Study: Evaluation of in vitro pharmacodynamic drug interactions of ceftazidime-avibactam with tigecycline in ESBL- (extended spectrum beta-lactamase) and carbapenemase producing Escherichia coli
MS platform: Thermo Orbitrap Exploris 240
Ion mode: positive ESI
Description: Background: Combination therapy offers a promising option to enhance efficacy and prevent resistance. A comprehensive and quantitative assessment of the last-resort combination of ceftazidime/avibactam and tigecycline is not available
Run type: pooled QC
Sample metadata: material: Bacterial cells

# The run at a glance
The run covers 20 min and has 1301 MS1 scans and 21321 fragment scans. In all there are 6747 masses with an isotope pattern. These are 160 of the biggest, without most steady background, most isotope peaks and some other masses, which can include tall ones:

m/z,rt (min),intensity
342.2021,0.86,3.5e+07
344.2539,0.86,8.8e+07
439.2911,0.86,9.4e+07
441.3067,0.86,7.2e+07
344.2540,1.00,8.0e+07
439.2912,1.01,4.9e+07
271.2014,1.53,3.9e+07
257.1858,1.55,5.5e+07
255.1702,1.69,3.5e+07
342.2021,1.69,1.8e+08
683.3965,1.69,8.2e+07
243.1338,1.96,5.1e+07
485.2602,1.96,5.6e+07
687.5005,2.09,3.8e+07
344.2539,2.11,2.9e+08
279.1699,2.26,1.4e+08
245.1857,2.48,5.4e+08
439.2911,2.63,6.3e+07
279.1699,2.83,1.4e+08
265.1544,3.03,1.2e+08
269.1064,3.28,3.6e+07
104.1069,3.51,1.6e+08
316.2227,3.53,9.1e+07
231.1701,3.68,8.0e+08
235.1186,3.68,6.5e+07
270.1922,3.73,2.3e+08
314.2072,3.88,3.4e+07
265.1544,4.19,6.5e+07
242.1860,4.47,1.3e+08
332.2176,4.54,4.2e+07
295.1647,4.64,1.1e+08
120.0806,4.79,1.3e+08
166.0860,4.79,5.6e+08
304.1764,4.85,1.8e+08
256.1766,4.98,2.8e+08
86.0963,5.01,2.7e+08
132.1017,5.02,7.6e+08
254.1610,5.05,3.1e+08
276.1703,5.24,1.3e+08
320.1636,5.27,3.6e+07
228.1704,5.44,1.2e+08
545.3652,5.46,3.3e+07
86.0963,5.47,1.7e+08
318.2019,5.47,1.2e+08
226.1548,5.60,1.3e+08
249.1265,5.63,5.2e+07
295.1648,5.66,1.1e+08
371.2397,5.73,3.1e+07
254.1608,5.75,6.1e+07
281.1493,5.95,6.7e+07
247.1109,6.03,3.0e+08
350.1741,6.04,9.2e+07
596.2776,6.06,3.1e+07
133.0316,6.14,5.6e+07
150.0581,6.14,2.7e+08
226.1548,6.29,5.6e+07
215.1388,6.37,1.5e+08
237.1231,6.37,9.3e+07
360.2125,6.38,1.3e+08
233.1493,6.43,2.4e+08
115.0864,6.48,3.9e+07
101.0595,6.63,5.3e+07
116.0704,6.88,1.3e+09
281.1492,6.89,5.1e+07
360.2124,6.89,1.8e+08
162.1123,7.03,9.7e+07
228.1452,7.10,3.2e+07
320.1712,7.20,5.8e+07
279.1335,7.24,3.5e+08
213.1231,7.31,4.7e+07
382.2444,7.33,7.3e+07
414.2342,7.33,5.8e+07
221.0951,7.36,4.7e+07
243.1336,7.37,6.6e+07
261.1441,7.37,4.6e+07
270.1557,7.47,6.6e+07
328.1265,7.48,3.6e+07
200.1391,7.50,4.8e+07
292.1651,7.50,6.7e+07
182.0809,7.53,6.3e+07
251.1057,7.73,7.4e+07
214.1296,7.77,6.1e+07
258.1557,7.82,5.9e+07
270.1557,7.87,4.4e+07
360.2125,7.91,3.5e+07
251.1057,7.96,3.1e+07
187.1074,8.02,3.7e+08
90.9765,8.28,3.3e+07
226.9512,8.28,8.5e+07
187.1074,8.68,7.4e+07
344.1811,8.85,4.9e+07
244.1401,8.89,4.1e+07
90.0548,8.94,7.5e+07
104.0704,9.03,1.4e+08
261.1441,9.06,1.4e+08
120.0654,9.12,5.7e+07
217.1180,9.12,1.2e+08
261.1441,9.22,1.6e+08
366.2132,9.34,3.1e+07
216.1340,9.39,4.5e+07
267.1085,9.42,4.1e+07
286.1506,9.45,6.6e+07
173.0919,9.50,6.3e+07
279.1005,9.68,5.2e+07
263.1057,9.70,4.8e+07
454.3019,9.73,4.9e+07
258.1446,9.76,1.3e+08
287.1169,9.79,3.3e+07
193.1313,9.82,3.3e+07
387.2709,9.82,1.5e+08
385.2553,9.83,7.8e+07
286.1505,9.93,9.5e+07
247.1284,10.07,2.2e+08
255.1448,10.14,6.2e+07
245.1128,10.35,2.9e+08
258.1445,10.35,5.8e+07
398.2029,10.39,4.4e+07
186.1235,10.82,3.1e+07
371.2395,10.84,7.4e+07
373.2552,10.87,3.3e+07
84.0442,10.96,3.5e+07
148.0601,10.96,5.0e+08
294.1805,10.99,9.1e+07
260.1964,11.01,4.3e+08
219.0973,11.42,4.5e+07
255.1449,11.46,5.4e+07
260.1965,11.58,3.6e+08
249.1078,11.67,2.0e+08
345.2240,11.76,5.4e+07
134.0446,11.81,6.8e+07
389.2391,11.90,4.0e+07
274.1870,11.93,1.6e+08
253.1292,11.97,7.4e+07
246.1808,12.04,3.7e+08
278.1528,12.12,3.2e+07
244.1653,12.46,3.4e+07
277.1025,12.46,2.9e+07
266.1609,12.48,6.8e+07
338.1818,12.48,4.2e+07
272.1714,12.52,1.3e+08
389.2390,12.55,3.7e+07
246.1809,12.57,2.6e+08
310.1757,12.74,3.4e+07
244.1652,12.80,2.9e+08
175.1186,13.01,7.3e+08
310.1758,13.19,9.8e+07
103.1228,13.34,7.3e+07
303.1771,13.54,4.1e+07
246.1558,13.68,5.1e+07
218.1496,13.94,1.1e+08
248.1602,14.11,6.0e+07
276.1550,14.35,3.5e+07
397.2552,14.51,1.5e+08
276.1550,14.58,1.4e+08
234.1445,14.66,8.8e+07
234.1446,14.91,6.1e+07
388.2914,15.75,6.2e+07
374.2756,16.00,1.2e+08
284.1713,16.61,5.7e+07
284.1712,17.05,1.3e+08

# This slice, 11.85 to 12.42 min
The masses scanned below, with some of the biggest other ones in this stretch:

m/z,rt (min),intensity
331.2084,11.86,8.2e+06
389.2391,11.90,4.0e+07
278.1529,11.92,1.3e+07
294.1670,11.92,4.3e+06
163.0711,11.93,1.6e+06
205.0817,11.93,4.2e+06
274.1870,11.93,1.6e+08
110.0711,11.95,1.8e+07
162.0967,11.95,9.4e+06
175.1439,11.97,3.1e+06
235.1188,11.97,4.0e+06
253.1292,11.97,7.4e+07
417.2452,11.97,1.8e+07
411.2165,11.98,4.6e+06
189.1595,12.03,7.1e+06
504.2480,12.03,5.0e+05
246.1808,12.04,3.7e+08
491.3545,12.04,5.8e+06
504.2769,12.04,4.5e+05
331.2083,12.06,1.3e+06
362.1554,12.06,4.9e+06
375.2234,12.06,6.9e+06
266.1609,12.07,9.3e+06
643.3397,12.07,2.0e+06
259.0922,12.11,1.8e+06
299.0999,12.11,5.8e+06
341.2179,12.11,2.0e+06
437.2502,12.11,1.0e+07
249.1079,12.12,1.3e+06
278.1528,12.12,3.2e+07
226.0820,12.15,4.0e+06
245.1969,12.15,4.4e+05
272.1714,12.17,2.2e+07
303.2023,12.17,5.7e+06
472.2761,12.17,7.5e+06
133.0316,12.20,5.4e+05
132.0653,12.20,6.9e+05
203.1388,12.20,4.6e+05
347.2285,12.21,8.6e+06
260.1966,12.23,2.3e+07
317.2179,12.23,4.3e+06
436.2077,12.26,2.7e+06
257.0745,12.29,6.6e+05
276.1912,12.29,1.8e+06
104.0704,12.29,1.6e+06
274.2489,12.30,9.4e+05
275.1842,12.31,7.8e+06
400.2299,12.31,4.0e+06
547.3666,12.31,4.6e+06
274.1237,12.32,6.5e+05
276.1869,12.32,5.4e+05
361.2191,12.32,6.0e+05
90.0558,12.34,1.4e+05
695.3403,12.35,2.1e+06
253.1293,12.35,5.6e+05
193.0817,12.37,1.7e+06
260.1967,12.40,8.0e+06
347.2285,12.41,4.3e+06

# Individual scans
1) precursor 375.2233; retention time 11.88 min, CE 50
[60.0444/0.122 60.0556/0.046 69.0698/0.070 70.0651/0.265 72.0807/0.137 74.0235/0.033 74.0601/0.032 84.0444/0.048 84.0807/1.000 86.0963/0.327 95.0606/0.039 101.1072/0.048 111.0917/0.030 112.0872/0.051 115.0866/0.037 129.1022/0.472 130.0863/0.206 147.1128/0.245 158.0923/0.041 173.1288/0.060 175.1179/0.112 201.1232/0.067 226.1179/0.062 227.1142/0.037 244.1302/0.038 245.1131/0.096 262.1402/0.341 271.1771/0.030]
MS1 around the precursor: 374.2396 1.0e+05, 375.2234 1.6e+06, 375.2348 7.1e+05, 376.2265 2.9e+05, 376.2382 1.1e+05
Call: Fragment formulas: 262.1402 C10H20N3O5+, 129.1022 C6H13N2O+, 84.0807 C5H10N+. Ion C16H31N4O6+, likely [M+H]+ of C16H30N4O6; structure open. Estimated probability 0.97.
Possible structures for C16H30N4O6 [M+H]+ (probability): isoleucylaspartyllysine, CCC(C)C(N)C(=O)NC(CC(=O)O)C(=O)NC(CCCCN)C(=O)O 24%; leucylaspartyllysine, CC(C)CC(N)C(=O)NC(CC(=O)O)C(=O)NC(CCCCN)C(=O)O 7%; something else 69%

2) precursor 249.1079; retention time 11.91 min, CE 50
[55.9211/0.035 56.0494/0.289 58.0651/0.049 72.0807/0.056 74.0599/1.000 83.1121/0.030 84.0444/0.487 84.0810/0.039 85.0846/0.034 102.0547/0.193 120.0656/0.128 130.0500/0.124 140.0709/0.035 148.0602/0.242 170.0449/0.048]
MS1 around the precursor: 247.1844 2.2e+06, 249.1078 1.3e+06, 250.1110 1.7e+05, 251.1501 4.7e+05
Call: Fragment formulas: 148.0602 C5H10NO4+, 120.0656 C4H10NO3+, 102.0547 C4H8NO2+, 84.0444 C4H6NO+, 74.0599 C3H8NO+, 56.0494 C3H6N+. [M+H]+ of C9H16N2O6; probably Thr-Glu, CC(O)C(N)C(=O)NC(CCC(=O)O)C(=O)O or a near isomer. Estimated probability 0.72. Likely class: Carboxylic acids and derivatives.

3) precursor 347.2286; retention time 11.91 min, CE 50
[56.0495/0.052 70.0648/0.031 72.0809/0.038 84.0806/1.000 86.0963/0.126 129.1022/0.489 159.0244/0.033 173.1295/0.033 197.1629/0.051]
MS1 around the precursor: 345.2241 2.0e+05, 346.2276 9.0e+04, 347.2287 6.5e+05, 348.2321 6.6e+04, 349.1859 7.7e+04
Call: Peaks explained: 129.1022 C6H13N2O+, 86.0963 C5H12N+, 84.0806 C5H10N+. Tentatively Lys-Leu-Ser, CC(C)CC(NC(=O)C(N)CCCCN)C(=O)NC(CO)C(=O)O or a related isomer (C15H30N4O5, [M+H]+). Estimated probability 0.51. Likely class: Polypeptides.
Possible structures for C15H30N4O5 [M+H]+ (probability): Lys-Leu-Ser, CC(C)CC(NC(=O)C(N)CCCCN)C(=O)NC(CO)C(=O)O 21%; Lys-Ile-Ser, CCC(C)C(NC(=O)C(N)CCCCN)C(=O)NC(CO)C(=O)O 5%; something else 74%

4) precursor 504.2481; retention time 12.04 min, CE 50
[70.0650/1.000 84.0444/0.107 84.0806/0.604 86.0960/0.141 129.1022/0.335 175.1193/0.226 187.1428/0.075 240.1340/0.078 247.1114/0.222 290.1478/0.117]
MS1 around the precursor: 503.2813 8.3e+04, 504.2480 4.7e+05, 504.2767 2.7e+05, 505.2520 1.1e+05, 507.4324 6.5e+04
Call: Assigned ions: 84.0806 C5H10N+, 70.0650 C4H8N+. Ion C21H38N5O7S+, likely [M+H]+ of C21H37N5O7S; structure open. Estimated probability 0.97. Likely class: Polypeptides.

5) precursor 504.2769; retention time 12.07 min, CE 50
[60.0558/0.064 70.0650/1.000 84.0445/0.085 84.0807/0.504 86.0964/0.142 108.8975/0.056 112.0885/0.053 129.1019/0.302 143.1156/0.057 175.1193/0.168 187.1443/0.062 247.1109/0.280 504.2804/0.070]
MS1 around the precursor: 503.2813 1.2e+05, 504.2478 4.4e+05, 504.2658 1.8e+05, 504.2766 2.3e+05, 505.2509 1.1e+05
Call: Tentative composition C20H38N7O8+. This spectrum alone may not be enough to confirm it. Estimated probability 0.84. The spectrum may be mixed.

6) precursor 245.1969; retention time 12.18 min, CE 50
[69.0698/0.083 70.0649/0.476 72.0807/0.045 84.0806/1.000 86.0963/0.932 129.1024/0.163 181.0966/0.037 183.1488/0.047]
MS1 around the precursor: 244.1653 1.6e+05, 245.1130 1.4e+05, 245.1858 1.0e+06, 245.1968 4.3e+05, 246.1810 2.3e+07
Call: Assigned product ions: 183.1488 C10H19N2O+, 129.1024 C6H13N2O+, 86.0963 C5H12N+, 84.0806 C5H10N+, 70.0649 C4H8N+, 69.0698 C5H9+. Composition C11H25N4O2+; not identified further. Estimated probability 0.98.

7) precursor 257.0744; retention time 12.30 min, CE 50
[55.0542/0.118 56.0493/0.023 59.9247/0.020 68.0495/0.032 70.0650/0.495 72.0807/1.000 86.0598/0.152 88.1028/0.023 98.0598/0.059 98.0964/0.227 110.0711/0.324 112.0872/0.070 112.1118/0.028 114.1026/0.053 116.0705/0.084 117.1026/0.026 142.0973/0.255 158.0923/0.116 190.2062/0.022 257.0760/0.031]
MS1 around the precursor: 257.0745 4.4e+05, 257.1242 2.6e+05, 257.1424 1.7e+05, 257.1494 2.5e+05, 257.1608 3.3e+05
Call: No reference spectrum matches. No formula scored well. Low-mass fragments fit 110.0711 C5H8N3+, 86.0598 C4H8NO+, 72.0807 C4H10N+, 70.0650 C4H8N+, 55.0542 C4H7+. Often a marker: 110.0711 (histidine immonium), 70.0650 (proline immonium); isomers are possible. The spectrum may be mixed.

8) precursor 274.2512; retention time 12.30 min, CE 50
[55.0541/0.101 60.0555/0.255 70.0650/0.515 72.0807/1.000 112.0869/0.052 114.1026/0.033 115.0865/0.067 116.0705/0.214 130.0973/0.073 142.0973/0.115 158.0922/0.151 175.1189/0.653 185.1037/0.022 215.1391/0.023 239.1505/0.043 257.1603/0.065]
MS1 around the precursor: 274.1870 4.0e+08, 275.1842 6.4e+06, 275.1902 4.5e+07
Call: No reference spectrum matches. No formula scored well. Low-mass fragments fit 72.0807 C4H10N+, 70.0650 C4H8N+, 55.0541 C4H7+. Often a marker: 70.0650 (proline immonium); isomers are possible. The spectrum may be mixed.

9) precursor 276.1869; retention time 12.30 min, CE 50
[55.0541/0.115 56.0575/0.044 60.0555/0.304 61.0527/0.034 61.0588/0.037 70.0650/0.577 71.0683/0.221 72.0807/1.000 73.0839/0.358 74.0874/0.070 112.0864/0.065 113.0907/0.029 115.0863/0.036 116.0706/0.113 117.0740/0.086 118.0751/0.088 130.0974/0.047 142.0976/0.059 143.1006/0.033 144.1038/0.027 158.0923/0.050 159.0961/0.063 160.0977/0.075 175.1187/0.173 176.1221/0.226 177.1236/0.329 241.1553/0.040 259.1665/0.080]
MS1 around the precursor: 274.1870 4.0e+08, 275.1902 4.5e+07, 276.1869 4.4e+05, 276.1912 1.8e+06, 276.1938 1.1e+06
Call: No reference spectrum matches. No formula scored well. Low-mass fragments fit 142.0976 C6H12N3O+, 72.0807 C4H10N+, 70.0650 C4H8N+, 55.0541 C4H7+. Often a marker: 70.0650 (proline immonium); isomers are possible. The spectrum may be mixed.

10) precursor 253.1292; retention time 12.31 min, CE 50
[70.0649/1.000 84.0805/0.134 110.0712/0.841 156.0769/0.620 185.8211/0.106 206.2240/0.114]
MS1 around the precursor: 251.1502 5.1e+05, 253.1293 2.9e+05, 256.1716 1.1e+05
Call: Fragment formulas: 156.0769 C6H10N3O2+, 110.0712 C5H8N3+, 84.0805 C5H10N+, 70.0649 C4H8N+. [M+H]+ of C11H16N4O3; probably Pro-His, O=C(O)C(Cc1cnc[nH]1)NC(=O)C1CCCN1 or a near isomer. Estimated probability 0.76.

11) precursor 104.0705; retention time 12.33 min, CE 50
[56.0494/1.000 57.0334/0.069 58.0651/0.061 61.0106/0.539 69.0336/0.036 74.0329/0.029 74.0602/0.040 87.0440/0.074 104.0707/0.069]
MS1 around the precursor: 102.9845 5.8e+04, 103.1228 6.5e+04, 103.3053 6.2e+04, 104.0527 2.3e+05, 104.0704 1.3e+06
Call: Peaks explained: 87.0440 C4H7O2+, 58.0651 C3H8N+, 57.0334 C3H5O+, 56.0494 C3H6N+. Ion C4H10NO2+, likely [M+H]+ of C4H9NO2; structure open. Estimated probability 0.86.
Possible structures for C4H9NO2 [M+H]+ (probability): (3-aminooxetan-3-yl)methanol, NC1(CO)COC1 11%; something else 89%

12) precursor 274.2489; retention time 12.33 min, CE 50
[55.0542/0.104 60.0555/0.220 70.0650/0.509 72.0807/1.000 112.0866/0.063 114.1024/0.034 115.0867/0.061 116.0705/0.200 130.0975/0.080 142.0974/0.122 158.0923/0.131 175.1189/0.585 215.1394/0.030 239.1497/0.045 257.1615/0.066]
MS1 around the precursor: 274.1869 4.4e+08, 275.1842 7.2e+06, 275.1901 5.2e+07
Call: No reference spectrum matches. No formula scored well. Low-mass fragments fit 130.0975 C5H12N3O+, 116.0705 C5H10NO2+, 72.0807 C4H10N+, 70.0650 C4H8N+, 55.0542 C4H7+. Often a marker: 70.0650 (proline immonium); isomers are possible. The spectrum may be mixed.

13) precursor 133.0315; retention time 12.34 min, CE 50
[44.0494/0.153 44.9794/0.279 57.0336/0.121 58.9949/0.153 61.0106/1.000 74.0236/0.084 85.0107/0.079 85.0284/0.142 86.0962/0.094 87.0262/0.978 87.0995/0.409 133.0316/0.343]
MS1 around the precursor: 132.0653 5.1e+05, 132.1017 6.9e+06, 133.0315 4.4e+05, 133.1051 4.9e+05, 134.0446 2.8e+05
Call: Assigned ions: 87.0262 C4H7S+, 61.0106 C2H5S+, 58.9949 C2H3S+, 44.9794 CHS+. Ion C5H9O2S+, likely [M+H]+ of C5H8O2S; structure open. Estimated probability 0.73. The spectrum may be mixed.
Possible structures for C5H8O2S [M+H]+ (probability): 3-methylsulfanyloxolan-2-one, CSC1CCOC1=O 19%; something else 81%

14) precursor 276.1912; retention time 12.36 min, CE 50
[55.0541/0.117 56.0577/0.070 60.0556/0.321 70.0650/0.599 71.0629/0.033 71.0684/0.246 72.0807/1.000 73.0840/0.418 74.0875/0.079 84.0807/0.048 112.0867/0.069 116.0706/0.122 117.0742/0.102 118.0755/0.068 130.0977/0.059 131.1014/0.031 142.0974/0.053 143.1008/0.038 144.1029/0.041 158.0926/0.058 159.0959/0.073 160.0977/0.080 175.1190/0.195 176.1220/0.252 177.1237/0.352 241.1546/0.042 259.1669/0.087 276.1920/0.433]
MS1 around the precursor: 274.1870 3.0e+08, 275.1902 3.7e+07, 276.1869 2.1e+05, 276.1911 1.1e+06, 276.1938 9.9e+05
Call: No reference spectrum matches. No formula scored well. Low-mass fragments fit 116.0706 C5H10NO2+, 112.0867 C5H10N3+, 72.0807 C4H10N+, 70.0650 C4H8N+, 55.0541 C4H7+. Often a marker: 70.0650 (proline immonium); isomers are possible. The spectrum may be mixed.

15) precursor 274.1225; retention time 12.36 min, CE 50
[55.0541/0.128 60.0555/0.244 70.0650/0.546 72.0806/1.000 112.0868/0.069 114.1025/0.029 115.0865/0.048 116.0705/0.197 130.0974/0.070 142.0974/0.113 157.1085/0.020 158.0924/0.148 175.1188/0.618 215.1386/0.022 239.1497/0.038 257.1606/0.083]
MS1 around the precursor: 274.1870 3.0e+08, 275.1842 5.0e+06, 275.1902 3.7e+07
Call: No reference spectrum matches. No formula scored well. Low-mass fragments fit 158.0924 C6H12N3O2+, 116.0705 C5H10NO2+, 72.0806 C4H10N+, 70.0650 C4H8N+, 55.0541 C4H7+. Often a marker: 70.0650 (proline immonium); isomers are possible. The spectrum may be mixed.

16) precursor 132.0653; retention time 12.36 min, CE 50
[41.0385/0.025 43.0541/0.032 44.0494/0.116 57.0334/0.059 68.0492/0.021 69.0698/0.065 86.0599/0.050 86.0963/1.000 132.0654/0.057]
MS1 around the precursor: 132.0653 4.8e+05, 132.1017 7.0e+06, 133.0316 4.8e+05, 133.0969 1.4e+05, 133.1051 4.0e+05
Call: Assigned ions: 86.0599 C4H8NO+, 57.0334 C3H5O+, 44.0494 C2H6N+. Composition C5H10NO3+; not identified further. Some main peaks are unassigned, so the spectrum may be mixed. The spectrum may be mixed.

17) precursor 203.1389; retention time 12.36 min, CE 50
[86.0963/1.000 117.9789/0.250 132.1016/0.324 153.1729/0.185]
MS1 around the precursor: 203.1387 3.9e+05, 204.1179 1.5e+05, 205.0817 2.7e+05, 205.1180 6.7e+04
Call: Peaks explained: 132.1016 C6H14NO2+, 86.0963 C5H12N+. Ion C9H19N2O3+, likely [M+H]+ of C9H18N2O3; structure open. Estimated probability 0.89. Likely class: Carboxylic acids and derivatives.
Possible structures for C9H18N2O3 [M+H]+ (probability): Ala-Ile, CCC(C)C(NC(=O)C(C)N)C(=O)O 42%; Ala-Leu, CC(C)CC(NC(=O)C(C)N)C(=O)O 7%; Leu-ala, CC(C)CC(N)C(=O)NC(C)C(=O)O 4%; something else 47%

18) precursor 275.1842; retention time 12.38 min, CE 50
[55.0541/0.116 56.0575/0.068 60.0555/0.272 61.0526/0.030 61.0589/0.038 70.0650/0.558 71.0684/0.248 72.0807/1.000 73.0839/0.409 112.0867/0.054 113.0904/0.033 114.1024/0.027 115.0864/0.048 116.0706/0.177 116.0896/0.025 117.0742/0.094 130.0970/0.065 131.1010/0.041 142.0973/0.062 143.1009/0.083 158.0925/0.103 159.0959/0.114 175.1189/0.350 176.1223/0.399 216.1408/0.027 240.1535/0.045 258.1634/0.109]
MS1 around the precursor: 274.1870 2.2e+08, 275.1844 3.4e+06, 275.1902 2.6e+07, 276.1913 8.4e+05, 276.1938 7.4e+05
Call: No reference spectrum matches. No formula scored well. Low-mass fragments fit 158.0925 C6H12N3O2+, 130.0970 C5H12N3O+, 72.0807 C4H10N+, 70.0650 C4H8N+, 55.0541 C4H7+. Often a marker: 70.0650 (proline immonium); isomers are possible. The spectrum may be mixed.

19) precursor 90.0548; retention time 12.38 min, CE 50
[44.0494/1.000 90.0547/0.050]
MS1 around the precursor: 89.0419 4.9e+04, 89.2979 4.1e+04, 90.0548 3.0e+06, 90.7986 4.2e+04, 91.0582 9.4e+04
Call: Tentatively Alanine, CC(N)C(=O)O (C3H7NO2, [M+H]+). Estimated probability 0.51. Likely class: Carboxylic acids and derivatives.
Possible structures for C3H7NO2 [M+H]+ (probability): Alanine, CC(N)C(=O)O 51%; Sarcosine, CNCC(=O)O 13%; something else 36%

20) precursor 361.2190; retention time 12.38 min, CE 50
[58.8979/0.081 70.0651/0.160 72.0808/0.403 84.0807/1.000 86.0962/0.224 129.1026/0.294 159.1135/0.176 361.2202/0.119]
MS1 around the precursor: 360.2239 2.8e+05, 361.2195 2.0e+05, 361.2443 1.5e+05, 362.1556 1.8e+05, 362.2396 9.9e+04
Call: Ion C14H29N6O5+, likely [M+H]+ of C14H28N6O5; structure open. Estimated probability 0.93. Likely class: Polypeptides. This scan alone may not settle the call.
Possible structures for C14H28N6O5 [M+H]+ (probability): Ser-Val-Arg, CC(C)C(NC(=O)C(N)CO)C(=O)NC(CCCN=C(N)N)C(=O)O 47%; something else 53%

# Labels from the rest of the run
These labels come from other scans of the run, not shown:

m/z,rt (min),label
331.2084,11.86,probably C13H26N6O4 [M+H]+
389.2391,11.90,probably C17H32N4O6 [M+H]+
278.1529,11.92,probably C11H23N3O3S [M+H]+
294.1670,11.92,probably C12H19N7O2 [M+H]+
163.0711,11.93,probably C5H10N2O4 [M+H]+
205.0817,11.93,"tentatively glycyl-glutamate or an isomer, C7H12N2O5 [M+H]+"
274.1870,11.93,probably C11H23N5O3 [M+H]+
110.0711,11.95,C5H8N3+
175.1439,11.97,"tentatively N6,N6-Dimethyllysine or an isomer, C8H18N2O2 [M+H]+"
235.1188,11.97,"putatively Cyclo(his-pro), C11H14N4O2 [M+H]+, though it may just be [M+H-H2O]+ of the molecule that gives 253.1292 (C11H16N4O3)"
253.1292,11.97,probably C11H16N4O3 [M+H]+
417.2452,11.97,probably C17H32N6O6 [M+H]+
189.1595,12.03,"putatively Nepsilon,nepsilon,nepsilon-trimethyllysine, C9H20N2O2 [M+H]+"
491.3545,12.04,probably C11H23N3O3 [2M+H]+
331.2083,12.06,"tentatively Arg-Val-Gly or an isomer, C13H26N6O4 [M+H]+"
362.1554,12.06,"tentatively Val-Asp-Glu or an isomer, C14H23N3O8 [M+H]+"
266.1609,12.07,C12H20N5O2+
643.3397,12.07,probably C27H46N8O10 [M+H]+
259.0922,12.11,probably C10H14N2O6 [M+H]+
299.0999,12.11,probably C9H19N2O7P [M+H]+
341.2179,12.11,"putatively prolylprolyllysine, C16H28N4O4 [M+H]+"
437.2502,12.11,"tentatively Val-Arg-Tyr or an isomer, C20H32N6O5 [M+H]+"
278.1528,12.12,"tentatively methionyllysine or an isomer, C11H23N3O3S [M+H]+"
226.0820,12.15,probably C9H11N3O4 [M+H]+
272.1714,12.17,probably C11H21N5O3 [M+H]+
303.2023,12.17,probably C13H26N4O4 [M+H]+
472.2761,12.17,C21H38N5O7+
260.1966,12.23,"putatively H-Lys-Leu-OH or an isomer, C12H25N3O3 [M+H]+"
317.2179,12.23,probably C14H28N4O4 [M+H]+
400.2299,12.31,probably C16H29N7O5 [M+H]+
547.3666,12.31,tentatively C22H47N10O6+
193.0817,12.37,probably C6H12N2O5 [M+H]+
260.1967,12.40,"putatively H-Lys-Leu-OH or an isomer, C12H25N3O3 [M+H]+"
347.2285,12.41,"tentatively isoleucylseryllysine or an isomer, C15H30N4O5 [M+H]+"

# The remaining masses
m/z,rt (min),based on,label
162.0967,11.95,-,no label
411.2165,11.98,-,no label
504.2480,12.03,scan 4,probably C21H37N5O7S [M+H]+
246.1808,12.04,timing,probably [M+H]+ of the molecule that gives 491.3545 (C11H23N3O3)
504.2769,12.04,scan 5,tentatively C20H38N7O8+ (the spectrum may be mixed)
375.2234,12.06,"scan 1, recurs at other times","probably C16H30N4O6 [M+H]+ (perhaps background, or a peak's tail)"
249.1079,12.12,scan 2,"likely Thr-Glu or an isomer, C9H16N2O6 [M+H]+"
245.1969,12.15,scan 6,C11H25N4O2+
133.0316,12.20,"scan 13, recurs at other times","probably C5H8O2S [M+H]+ (the spectrum may be mixed) (perhaps background, or a peak's tail)"
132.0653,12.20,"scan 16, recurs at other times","probably C5H10NO3+ (the spectrum may be mixed) (perhaps background, or a peak's tail)"
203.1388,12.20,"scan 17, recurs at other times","probably C9H18N2O3 [M+H]+ (perhaps background, or a peak's tail)"
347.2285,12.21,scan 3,"tentatively Lys-Leu-Ser or an isomer, C15H30N4O5 [M+H]+"
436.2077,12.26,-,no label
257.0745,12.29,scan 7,no label
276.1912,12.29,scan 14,no label
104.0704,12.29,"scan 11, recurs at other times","probably C4H9NO2 [M+H]+ (perhaps background, or a peak's tail)"
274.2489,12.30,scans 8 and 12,no label
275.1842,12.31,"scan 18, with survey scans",probably an isotope peak of 274.1870
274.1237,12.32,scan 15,no label
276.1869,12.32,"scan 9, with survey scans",probably an isotope peak of 274.1870
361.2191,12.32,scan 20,probably C14H28N6O5 [M+H]+
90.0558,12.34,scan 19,"tentatively Alanine, C3H7NO2 [M+H]+"
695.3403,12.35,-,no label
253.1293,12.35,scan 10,"likely Pro-His or an isomer, C11H16N4O3 [M+H]+"

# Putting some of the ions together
- At 12.04 min, 2 masses probably come from one molecule, C11H23N3O3: 491.3545 [2M+H]+ and 246.1808 [M+H]+.